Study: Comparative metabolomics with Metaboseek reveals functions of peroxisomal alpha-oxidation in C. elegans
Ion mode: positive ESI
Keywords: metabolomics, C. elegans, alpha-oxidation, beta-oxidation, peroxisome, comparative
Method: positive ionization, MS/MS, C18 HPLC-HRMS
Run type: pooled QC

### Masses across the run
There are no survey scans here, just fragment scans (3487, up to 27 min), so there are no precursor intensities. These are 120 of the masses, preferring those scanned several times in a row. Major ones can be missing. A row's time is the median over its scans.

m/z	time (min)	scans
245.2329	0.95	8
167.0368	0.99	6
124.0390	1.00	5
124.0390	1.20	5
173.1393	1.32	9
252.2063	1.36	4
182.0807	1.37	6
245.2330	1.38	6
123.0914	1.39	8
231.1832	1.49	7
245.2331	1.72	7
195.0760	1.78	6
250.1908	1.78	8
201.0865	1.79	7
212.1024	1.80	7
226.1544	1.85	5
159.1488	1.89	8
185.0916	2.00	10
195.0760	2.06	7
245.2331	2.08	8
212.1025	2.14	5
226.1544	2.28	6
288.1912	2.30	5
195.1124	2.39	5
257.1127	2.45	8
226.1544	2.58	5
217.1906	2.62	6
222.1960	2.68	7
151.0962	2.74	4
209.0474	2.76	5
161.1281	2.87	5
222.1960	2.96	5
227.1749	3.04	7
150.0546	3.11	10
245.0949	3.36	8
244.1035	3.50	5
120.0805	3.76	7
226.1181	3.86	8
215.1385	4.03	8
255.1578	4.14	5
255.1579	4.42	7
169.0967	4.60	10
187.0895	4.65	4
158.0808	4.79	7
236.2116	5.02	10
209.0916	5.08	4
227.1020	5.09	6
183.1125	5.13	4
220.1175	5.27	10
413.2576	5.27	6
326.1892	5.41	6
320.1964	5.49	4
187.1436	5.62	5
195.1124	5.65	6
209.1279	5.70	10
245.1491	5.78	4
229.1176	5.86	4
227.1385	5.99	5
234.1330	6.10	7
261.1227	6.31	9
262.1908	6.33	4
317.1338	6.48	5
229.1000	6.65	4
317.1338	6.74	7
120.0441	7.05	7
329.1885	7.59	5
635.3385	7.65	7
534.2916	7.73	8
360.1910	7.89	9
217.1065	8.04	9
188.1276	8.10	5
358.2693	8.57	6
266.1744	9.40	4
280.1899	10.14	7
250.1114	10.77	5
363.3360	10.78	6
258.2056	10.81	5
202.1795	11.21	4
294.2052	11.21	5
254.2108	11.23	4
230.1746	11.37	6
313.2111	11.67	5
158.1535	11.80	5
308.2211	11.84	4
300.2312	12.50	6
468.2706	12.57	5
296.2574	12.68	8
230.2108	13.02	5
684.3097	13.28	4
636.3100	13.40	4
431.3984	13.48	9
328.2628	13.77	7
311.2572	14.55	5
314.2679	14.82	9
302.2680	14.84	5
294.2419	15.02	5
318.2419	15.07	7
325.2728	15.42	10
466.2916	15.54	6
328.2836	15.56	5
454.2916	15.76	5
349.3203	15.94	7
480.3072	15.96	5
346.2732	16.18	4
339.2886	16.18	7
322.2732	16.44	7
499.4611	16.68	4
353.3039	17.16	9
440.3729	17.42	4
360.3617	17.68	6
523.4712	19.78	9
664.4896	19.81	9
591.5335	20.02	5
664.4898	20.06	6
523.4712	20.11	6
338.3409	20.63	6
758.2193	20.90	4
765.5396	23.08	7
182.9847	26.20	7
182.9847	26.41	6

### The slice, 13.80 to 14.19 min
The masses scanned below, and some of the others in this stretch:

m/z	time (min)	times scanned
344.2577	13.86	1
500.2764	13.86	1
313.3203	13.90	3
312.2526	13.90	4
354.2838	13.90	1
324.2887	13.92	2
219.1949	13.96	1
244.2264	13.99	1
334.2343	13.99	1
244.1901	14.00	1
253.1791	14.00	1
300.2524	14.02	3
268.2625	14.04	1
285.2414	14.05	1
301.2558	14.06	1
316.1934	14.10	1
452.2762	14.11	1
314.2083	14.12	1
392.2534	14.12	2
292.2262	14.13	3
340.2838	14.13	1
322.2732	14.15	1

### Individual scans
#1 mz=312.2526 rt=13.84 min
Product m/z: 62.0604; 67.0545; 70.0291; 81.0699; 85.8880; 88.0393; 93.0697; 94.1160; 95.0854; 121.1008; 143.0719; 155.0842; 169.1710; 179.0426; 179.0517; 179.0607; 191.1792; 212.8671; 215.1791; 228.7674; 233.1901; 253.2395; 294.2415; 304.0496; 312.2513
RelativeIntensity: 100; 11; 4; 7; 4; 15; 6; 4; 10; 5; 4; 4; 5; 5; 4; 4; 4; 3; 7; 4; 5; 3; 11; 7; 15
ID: Tentatively the lipid NAE 16:2;O (C18H33NO3, [M+H]+).
Peak assignments:
  m/z 312.2513 precursor
  m/z 294.2415 C18H32NO2+ (H2O lost)
  m/z 233.1901 C16H25O+
  m/z 215.1791 C16H23+
  m/z 191.1792 C14H23+ (C4H11NO3 lost)
  m/z 121.1008 C9H13+ (C9H21NO3 lost)
  m/z 95.0854 C7H11+
  m/z 93.0697 C7H9+
  m/z 88.0393 C3H6NO2+
  m/z 81.0699 C6H9+
  m/z 70.0291 C3H4NO+
  m/z 67.0545 C5H7+
  m/z 62.0604 C2H8NO+

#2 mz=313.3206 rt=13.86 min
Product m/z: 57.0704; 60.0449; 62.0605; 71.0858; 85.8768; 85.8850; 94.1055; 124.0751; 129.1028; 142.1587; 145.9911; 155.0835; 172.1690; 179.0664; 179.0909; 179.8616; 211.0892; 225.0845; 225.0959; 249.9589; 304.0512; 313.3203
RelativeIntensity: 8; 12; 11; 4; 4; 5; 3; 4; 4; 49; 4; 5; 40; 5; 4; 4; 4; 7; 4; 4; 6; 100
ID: Likely formula C19H40N2O ([M+H]+, ion C19H41N2O+).
Peak assignments:
  m/z 313.3203 precursor
  m/z 172.1690 C10H22NO+ (C9H19N lost)
  m/z 142.1587 C9H20N+ (C10H21NO lost)
  m/z 129.1028 C6H13N2O+ (C13H28 lost)
  m/z 71.0858 C5H11+
  m/z 62.0605 C2H8NO+
  m/z 60.0449 C2H6NO+
  m/z 57.0704 C4H9+
Possible structures for C19H40N2O [M+H]+ (probability):
  CCCCCCCCNCCC(=O)NCCCCCCCC (in silico): 0.16
  something else: 0.84

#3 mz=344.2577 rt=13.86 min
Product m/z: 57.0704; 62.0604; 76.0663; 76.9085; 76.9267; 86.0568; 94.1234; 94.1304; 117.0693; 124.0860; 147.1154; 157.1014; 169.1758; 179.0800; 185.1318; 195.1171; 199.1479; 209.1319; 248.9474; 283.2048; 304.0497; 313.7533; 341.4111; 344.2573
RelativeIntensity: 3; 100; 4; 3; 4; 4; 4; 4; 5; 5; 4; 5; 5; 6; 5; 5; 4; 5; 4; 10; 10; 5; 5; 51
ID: Level 3: NAE 20:6 | C22H33NO2 | [M+H]+. The chain is known only by its carbons and double bonds.
Peak assignments:
  m/z 344.2573 precursor
  m/z 283.2048 C20H27O+ (C2H7NO lost)
  m/z 185.1318 C14H17+ (C8H17NO2 lost)
  m/z 157.1014 C12H13+ (C10H21NO2 lost)
  m/z 117.0693 C9H9+
  m/z 62.0604 C2H8NO+

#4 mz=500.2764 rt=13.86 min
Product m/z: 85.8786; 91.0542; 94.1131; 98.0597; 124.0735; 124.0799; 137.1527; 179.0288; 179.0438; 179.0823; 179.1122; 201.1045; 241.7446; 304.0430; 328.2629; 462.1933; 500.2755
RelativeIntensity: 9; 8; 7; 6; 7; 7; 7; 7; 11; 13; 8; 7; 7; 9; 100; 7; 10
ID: [M+H]+ of C25H42NO7P; a weak lead is CCC=CCC=CCC=CCC=CCC=CCCCC(=O)NCCOP(=O)(O)OCC(O)CO or something close to it.
Peak assignments:
  m/z 500.2755 precursor
  m/z 328.2629 C22H34NO+ (C3H9O6P lost)
  m/z 179.0823 C7H16O3P+
  m/z 98.0597 C5H8NO+
  m/z 91.0542 C7H7+

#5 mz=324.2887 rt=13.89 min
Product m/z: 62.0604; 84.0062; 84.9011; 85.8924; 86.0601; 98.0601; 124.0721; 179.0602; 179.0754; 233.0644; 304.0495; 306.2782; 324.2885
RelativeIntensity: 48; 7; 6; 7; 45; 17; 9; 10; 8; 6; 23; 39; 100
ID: N-acylethanolamine; NAE 18:2; C20H37NO2; [M+H]+.
Peak assignments:
  m/z 324.2885 precursor
  m/z 306.2782 C20H36NO+ (H2O lost)
  m/z 98.0601 C5H8NO+
  m/z 86.0601 C4H8NO+
  m/z 62.0604 C2H8NO+

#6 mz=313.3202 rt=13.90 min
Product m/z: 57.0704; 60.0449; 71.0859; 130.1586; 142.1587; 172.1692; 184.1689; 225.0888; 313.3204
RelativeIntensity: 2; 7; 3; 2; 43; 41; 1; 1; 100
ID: Likely formula C19H40N2O ([M+H]+, ion C19H41N2O+).
Peak assignments:
  m/z 313.3204 precursor
  m/z 172.1692 C10H22NO+ (C9H19N lost)
  m/z 142.1587 C9H20N+ (C10H21NO lost)
  m/z 71.0859 C5H11+
  m/z 60.0449 C2H6NO+
  m/z 57.0704 C4H9+
Possible structures for C19H40N2O [M+H]+ (probability):
  CCCCCCCCNCCC(=O)NCCCCCCCC (in silico): 0.16
  something else: 0.84

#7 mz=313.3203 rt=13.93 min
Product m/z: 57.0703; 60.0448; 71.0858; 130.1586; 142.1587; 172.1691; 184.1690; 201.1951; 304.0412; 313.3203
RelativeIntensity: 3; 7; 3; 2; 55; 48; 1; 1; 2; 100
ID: Likely formula C19H40N2O ([M+H]+, ion C19H41N2O+).
Peak assignments:
  m/z 313.3203 precursor
  m/z 172.1691 C10H22NO+ (C9H19N lost)
  m/z 142.1587 C9H20N+ (C10H21NO lost)
  m/z 130.1586 C8H20N+ (C11H21NO lost)
  m/z 71.0858 C5H11+
  m/z 60.0448 C2H6NO+
  m/z 57.0703 C4H9+
Possible structures for C19H40N2O [M+H]+ (probability):
  CCCCCCCCNCCC(=O)NCCCCCCCC (in silico): 0.10
  something else: 0.90

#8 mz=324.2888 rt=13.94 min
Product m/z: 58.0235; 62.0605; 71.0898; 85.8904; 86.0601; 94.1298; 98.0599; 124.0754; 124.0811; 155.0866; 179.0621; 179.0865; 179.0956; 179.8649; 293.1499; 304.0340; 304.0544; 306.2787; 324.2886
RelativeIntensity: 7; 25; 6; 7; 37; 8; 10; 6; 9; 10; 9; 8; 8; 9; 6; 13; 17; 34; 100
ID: Fragments are those of a N-acylethanolamine. Mass fits NAE 18:2, C20H37NO2, as [M+H]+.
Peak assignments:
  m/z 324.2886 precursor
  m/z 306.2787 C20H36NO+ (H2O lost)
  m/z 124.0754 C7H10NO+
  m/z 98.0599 C5H8NO+
  m/z 86.0601 C4H8NO+
  m/z 62.0605 C2H8NO+

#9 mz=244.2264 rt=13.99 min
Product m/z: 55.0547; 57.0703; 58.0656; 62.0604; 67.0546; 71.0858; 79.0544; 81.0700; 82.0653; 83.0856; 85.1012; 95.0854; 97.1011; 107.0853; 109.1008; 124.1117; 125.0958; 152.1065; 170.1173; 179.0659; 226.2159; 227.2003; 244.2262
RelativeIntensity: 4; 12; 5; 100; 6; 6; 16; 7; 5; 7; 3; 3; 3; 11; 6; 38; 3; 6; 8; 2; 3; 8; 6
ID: N-acylethanolamine; NAE 12:0; C14H29NO2; [M+H]+.
Peak assignments:
  m/z 244.2262 precursor
  m/z 227.2003 C14H27O2+ (NH3 lost)
  m/z 124.1117 C8H14N+
  m/z 109.1008 C8H13+
  m/z 107.0853 C8H11+
  m/z 83.0856 C6H11+ (C8H19NO2 lost)
  m/z 82.0653 C5H8N+
  m/z 81.0700 C6H9+
  m/z 79.0544 C6H7+
  m/z 71.0858 C5H11+ (C9H19NO2 lost)
  m/z 67.0546 C5H7+
  m/z 62.0604 C2H8NO+ (C12H22O lost)
  m/z 58.0656 C3H8N+ (C11H22O2 lost)
  m/z 57.0703 C4H9+ (C10H21NO2 lost)
  m/z 55.0547 C4H7+ (C10H23NO2 lost)

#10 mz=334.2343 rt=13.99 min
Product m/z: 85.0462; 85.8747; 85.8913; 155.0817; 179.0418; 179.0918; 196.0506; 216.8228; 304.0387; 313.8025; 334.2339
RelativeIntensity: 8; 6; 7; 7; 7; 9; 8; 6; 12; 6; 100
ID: The ion is C18H33NNaO3+. This ion alone may not settle the call.

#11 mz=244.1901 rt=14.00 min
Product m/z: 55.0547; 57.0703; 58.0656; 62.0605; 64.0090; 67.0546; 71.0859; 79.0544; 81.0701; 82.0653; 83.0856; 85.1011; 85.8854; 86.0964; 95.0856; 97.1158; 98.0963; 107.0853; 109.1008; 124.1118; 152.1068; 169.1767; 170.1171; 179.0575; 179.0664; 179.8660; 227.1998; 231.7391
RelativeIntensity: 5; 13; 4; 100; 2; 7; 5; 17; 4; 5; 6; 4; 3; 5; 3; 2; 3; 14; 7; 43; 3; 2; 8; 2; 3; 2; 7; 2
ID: Likely formula C13H25NO3 ([M+H]+, ion C13H26NO3+).
Peak assignments:
  m/z 170.1171 C9H16NO2+ (C4H10O lost)
  m/z 124.1118 C8H14N+ (C5H12O3 lost)
  m/z 109.1008 C8H13+ (C5H13NO3 lost)
  m/z 107.0853 C8H11+
  m/z 86.0964 C5H12N+ (C8H14O3 lost)
  m/z 85.1011 C6H13+ (C7H13NO3 lost)
  m/z 83.0856 C6H11+ (C7H15NO3 lost)
  m/z 82.0653 C5H8N+ (C8H18O3 lost)
  m/z 81.0701 C6H9+ (C7H17NO3 lost)
  m/z 79.0544 C6H7+
  m/z 71.0859 C5H11+ (C8H15NO3 lost)
  m/z 67.0546 C5H7+ (C8H19NO3 lost)
  m/z 62.0605 C2H8NO+ (C11H18O2 lost)
  m/z 58.0656 C3H8N+ (C10H18O3 lost)
  m/z 57.0703 C4H9+ (C9H17NO3 lost)
  m/z 55.0547 C4H7+ (C9H19NO3 lost)
Possible structures for C13H25NO3 [M+H]+ (probability):
  CC(=O)CCCCCCCCC(=O)NCCO (in silico): 0.13
  something else: 0.87

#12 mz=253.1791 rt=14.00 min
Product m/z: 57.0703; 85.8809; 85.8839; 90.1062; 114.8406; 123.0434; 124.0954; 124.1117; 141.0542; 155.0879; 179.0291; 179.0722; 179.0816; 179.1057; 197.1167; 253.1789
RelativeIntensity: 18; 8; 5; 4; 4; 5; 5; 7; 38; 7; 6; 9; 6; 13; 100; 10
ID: Likely formula C15H24O3 ([M+H]+, ion C15H25O3+).
Peak assignments:
  m/z 253.1789 precursor
  m/z 197.1167 C11H17O3+ (C4H8 lost)
  m/z 179.1057 C11H15O2+ (C4H10O lost)
  m/z 141.0542 C7H9O3+ (C8H16 lost)
  m/z 123.0434 C7H7O2+ (C8H18O lost)
  m/z 57.0703 C4H9+ (C11H16O3 lost)

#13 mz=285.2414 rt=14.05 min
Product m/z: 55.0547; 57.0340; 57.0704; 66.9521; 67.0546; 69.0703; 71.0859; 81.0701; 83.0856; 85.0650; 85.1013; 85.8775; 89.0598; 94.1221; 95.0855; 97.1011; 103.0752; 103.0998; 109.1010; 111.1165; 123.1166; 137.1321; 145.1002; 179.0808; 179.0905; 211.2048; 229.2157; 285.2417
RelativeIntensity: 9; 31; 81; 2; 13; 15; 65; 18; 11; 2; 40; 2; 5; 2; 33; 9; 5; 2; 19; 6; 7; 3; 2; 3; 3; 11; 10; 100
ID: The ion is C17H33O3+.
Peak assignments:
  m/z 285.2417 precursor
  m/z 229.2157 C14H29O2+ (C3H4O lost)
  m/z 211.2048 C14H27O+ (C3H6O2 lost)
  m/z 123.1166 C9H15+ (C8H18O3 lost)
  m/z 111.1165 C8H15+ (C9H18O3 lost)
  m/z 109.1010 C8H13+ (C9H20O3 lost)
  m/z 103.0752 C5H11O2+ (C12H22O lost)
  m/z 97.1011 C7H13+ (C10H20O3 lost)
  m/z 95.0855 C7H11+ (C10H22O3 lost)
  m/z 85.1013 C6H13+
  m/z 83.0856 C6H11+
  m/z 81.0701 C6H9+
  m/z 71.0859 C5H11+
  m/z 69.0703 C5H9+
  m/z 67.0546 C5H7+
  m/z 57.0704 C4H9+
  m/z 57.0340 C3H5O+
  m/z 55.0547 C4H7+

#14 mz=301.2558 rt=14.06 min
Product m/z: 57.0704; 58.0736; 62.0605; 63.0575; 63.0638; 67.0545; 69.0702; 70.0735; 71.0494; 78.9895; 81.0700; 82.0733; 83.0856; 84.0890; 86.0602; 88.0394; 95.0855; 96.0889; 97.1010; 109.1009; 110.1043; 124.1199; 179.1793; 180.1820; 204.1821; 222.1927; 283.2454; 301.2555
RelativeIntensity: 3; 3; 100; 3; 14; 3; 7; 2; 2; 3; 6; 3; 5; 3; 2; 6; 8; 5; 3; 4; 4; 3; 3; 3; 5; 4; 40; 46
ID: Tentatively the lipid NAE 15:1;O (C17H33NO3, [M+H]+). What was isolated is the M+1 isotope of that ion.

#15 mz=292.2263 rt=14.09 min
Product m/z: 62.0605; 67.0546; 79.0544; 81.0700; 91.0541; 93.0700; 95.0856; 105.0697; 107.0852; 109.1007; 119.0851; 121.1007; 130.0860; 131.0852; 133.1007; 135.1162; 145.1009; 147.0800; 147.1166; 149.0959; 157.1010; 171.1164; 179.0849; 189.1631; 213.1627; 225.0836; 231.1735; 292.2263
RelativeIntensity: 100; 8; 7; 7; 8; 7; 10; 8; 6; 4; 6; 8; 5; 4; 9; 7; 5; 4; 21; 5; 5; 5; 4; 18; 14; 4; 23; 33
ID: Fragments are those of a N-acylethanolamine. Mass fits NAE 16:4, C18H29NO2, as [M+H]+. The chain is known only by its carbons and double bonds.
Peak assignments:
  m/z 292.2263 precursor
  m/z 231.1735 C16H23O+ (C2H7NO lost)
  m/z 213.1627 C16H21+
  m/z 189.1631 C14H21+ (C4H9NO2 lost)
  m/z 157.1010 C12H13+
  m/z 149.0959 C10H13O+ (C8H17NO lost)
  m/z 147.1166 C11H15+ (C7H15NO2 lost)
  m/z 145.1009 C11H13+ (C7H17NO2 lost)
  m/z 135.1162 C10H15+ (C8H15NO2 lost)
  m/z 133.1007 C10H13+ (C8H17NO2 lost)
  m/z 130.0860 C6H12NO2+ (C12H18 lost)
  m/z 121.1007 C9H13+ (C9H17NO2 lost)
  m/z 119.0851 C9H11+ (C9H19NO2 lost)
  m/z 107.0852 C8H11+ (C10H19NO2 lost)
  m/z 105.0697 C8H9+ (C10H21NO2 lost)
  m/z 95.0856 C7H11+ (C11H19NO2 lost)
  m/z 93.0700 C7H9+ (C11H21NO2 lost)
  m/z 91.0541 C7H7+
  m/z 81.0700 C6H9+
  m/z 79.0544 C6H7+
  m/z 67.0546 C5H7+
  m/z 62.0605 C2H8NO+

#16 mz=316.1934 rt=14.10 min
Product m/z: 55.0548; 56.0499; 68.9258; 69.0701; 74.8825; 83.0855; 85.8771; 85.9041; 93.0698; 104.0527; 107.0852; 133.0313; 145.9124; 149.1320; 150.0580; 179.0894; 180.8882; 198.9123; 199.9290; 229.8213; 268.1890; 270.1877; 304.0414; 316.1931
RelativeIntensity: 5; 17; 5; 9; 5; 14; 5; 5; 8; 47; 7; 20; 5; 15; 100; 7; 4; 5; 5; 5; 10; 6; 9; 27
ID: The ion is C16H30NO3S+. Likely class: Carboxylic acids and derivatives.
Peak assignments:
  m/z 316.1931 precursor
  m/z 270.1877 C15H28NOS+ (CH2O2 lost)
  m/z 150.0580 C5H12NO2S+ (C11H18O lost)
  m/z 149.1320 C11H17+ (C5H13NO3S lost)
  m/z 133.0313 C5H9O2S+ (C11H21NO lost)
  m/z 107.0852 C8H11+
  m/z 104.0527 C4H10NS+
  m/z 93.0698 C7H9+
  m/z 83.0855 C6H11+
  m/z 69.0701 C5H9+
  m/z 56.0499 C3H6N+
  m/z 55.0548 C4H7+

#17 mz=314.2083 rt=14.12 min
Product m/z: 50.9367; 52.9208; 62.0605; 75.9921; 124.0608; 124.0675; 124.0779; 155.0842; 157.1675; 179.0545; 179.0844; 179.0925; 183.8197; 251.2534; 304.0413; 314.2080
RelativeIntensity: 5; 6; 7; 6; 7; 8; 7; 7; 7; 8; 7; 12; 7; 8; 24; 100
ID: Appears at about the same time as scan 15, and the two masses fit one molecule, C18H29NO2, as [M+H]+ there and [M+Na]+ here. The ion is then C18H29NNaO2+.

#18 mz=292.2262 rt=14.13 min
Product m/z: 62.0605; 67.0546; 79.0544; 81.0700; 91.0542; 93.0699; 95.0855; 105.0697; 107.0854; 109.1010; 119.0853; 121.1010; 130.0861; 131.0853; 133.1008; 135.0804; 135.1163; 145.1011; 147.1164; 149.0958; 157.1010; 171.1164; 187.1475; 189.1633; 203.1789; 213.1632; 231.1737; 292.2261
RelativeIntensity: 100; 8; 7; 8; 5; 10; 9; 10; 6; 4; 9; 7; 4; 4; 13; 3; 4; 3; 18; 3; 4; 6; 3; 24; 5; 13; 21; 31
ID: [M+H]+ of NAE 16:4, C18H29NO2 (rule-based lipid annotation). The chain is known only by its carbons and double bonds.
Peak assignments:
  m/z 292.2261 precursor
  m/z 231.1737 C16H23O+ (C2H7NO lost)
  m/z 213.1632 C16H21+
  m/z 203.1789 C15H23+ (C3H7NO2 lost)
  m/z 189.1633 C14H21+ (C4H9NO2 lost)
  m/z 147.1164 C11H15+ (C7H15NO2 lost)
  m/z 135.1163 C10H15+ (C8H15NO2 lost)
  m/z 133.1008 C10H13+ (C8H17NO2 lost)
  m/z 131.0853 C10H11+ (C8H19NO2 lost)
  m/z 130.0861 C6H12NO2+ (C12H18 lost)
  m/z 121.1010 C9H13+ (C9H17NO2 lost)
  m/z 119.0853 C9H11+ (C9H19NO2 lost)
  m/z 109.1010 C8H13+ (C10H17NO2 lost)
  m/z 107.0854 C8H11+ (C10H19NO2 lost)
  m/z 105.0697 C8H9+ (C10H21NO2 lost)
  m/z 95.0855 C7H11+ (C11H19NO2 lost)
  m/z 93.0699 C7H9+ (C11H21NO2 lost)
  m/z 91.0542 C7H7+
  m/z 81.0700 C6H9+
  m/z 79.0544 C6H7+
  m/z 67.0546 C5H7+
  m/z 62.0605 C2H8NO+

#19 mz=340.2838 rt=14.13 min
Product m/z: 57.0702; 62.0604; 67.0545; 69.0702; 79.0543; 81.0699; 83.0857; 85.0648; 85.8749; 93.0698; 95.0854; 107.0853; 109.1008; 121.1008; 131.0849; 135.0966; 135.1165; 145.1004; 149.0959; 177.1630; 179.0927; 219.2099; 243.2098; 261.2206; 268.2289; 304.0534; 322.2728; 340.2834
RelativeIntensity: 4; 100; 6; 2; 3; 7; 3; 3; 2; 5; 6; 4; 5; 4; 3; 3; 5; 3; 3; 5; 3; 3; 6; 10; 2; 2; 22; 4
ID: Tentatively the lipid NAE 18:1;O2 (C20H39NO4, [M+H-H2O]+).
Peak assignments:
  m/z 340.2834 precursor
  m/z 322.2728 C20H36NO2+ (H2O lost)
  m/z 261.2206 C18H29O+
  m/z 243.2098 C18H27+
  m/z 177.1630 C13H21+ (C7H17NO3 lost)
  m/z 135.1165 C10H15+
  m/z 109.1008 C8H13+
  m/z 107.0853 C8H11+
  m/z 95.0854 C7H11+
  m/z 93.0698 C7H9+
  m/z 81.0699 C6H9+
  m/z 67.0545 C5H7+
  m/z 62.0604 C2H8NO+

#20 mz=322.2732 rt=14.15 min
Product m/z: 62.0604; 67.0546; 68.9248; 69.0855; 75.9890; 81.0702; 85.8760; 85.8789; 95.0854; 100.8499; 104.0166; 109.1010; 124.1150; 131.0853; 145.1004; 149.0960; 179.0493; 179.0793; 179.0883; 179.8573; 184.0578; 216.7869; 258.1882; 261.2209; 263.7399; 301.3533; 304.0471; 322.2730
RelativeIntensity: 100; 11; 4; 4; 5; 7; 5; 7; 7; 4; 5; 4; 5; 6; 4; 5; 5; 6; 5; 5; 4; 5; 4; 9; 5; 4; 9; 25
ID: Appears at about the same time as scan 19, and together they fit one molecule, C20H39NO4, as [M+H-H2O]+ there and [M+H-2H2O]+ here. Going by this scan only: NAE 18:3, C20H35NO2, [M+H]+; N-acylethanolamine by its class-specific fragments. Double-bond position and branching are not determined.
Peak assignments:
  m/z 322.2730 precursor
  m/z 261.2209 C18H29O+ (C2H7NO lost)
  m/z 149.0960 C10H13O+ (C10H23NO lost)
  m/z 145.1004 C11H13+
  m/z 131.0853 C10H11+
  m/z 109.1010 C8H13+
  m/z 95.0854 C7H11+
  m/z 81.0702 C6H9+
  m/z 67.0546 C5H7+
  m/z 62.0604 C2H8NO+

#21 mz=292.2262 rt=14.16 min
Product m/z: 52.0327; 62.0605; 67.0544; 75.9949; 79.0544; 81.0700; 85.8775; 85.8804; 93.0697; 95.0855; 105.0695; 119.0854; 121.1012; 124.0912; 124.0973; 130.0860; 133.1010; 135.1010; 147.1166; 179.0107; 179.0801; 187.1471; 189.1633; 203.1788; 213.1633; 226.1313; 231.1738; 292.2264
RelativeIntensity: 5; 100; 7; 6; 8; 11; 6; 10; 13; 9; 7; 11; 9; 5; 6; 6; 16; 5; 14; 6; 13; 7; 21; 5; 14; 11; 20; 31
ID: Fragments are those of a N-acylethanolamine. Mass fits NAE 16:4, C18H29NO2, as [M+H]+.
Peak assignments:
  m/z 292.2264 precursor
  m/z 231.1738 C16H23O+ (C2H7NO lost)
  m/z 213.1633 C16H21+
  m/z 203.1788 C15H23+ (C3H7NO2 lost)
  m/z 189.1633 C14H21+ (C4H9NO2 lost)
  m/z 187.1471 C14H19+ (C4H11NO2 lost)
  m/z 147.1166 C11H15+ (C7H15NO2 lost)
  m/z 133.1010 C10H13+ (C8H17NO2 lost)
  m/z 130.0860 C6H12NO2+ (C12H18 lost)
  m/z 121.1012 C9H13+ (C9H17NO2 lost)
  m/z 119.0854 C9H11+ (C9H19NO2 lost)
  m/z 105.0695 C8H9+ (C10H21NO2 lost)
  m/z 95.0855 C7H11+ (C11H19NO2 lost)
  m/z 93.0697 C7H9+ (C11H21NO2 lost)
  m/z 81.0700 C6H9+
  m/z 79.0544 C6H7+
  m/z 67.0544 C5H7+
  m/z 62.0605 C2H8NO+

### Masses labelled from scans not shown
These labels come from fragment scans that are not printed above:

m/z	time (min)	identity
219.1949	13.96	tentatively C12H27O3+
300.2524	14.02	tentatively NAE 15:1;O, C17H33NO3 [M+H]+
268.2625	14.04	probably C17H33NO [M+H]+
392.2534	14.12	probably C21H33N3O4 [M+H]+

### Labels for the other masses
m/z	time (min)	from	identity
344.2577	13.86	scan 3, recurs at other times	NAE 20:6, C22H33NO2 [M+H]+ (perhaps background, or a peak's tail)
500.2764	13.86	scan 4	tentatively CCC=CCC=CCC=CCC=CCC=CCCCC(=O)NCCOP(=O)(O)OCC(O)CO or an isomer, C25H42NO7P [M+H]+
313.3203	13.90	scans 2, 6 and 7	probably C19H40N2O [M+H]+
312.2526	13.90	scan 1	tentatively NAE 16:2;O, C18H33NO3 [M+H]+
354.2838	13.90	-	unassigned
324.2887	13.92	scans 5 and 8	NAE 18:2, C20H37NO2 [M+H]+
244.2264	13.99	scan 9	NAE 12:0, C14H29NO2 [M+H]+
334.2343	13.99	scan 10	probably C18H33NNaO3+
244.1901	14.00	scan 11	probably C13H25NO3 [M+H]+
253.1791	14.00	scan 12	probably C15H24O3 [M+H]+
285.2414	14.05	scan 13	C17H33O3+
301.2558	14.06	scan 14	perhaps an isotope peak of C17H34NO3+
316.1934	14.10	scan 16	C16H30NO3S+
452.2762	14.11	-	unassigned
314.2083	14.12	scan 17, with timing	probably [M+Na]+ of the molecule that gives 292.2262 (NAE 16:4)
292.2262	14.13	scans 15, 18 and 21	NAE 16:4, C18H29NO2 [M+H]+
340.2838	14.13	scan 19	tentatively NAE 18:1;O2, C20H39NO4 [M+H-H2O]+
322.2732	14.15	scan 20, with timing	NAE 18:3, C20H35NO2 [M+H]+, though it may just be [M+H-2H2O]+ of the molecule that gives 340.2838 (tentatively NAE 18:1;O2)

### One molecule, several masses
- At 14.13 min, 2 masses probably come from one molecule, NAE 16:4 (C18H29NO2): 292.2262 [M+H]+ and 314.2083 [M+Na]+.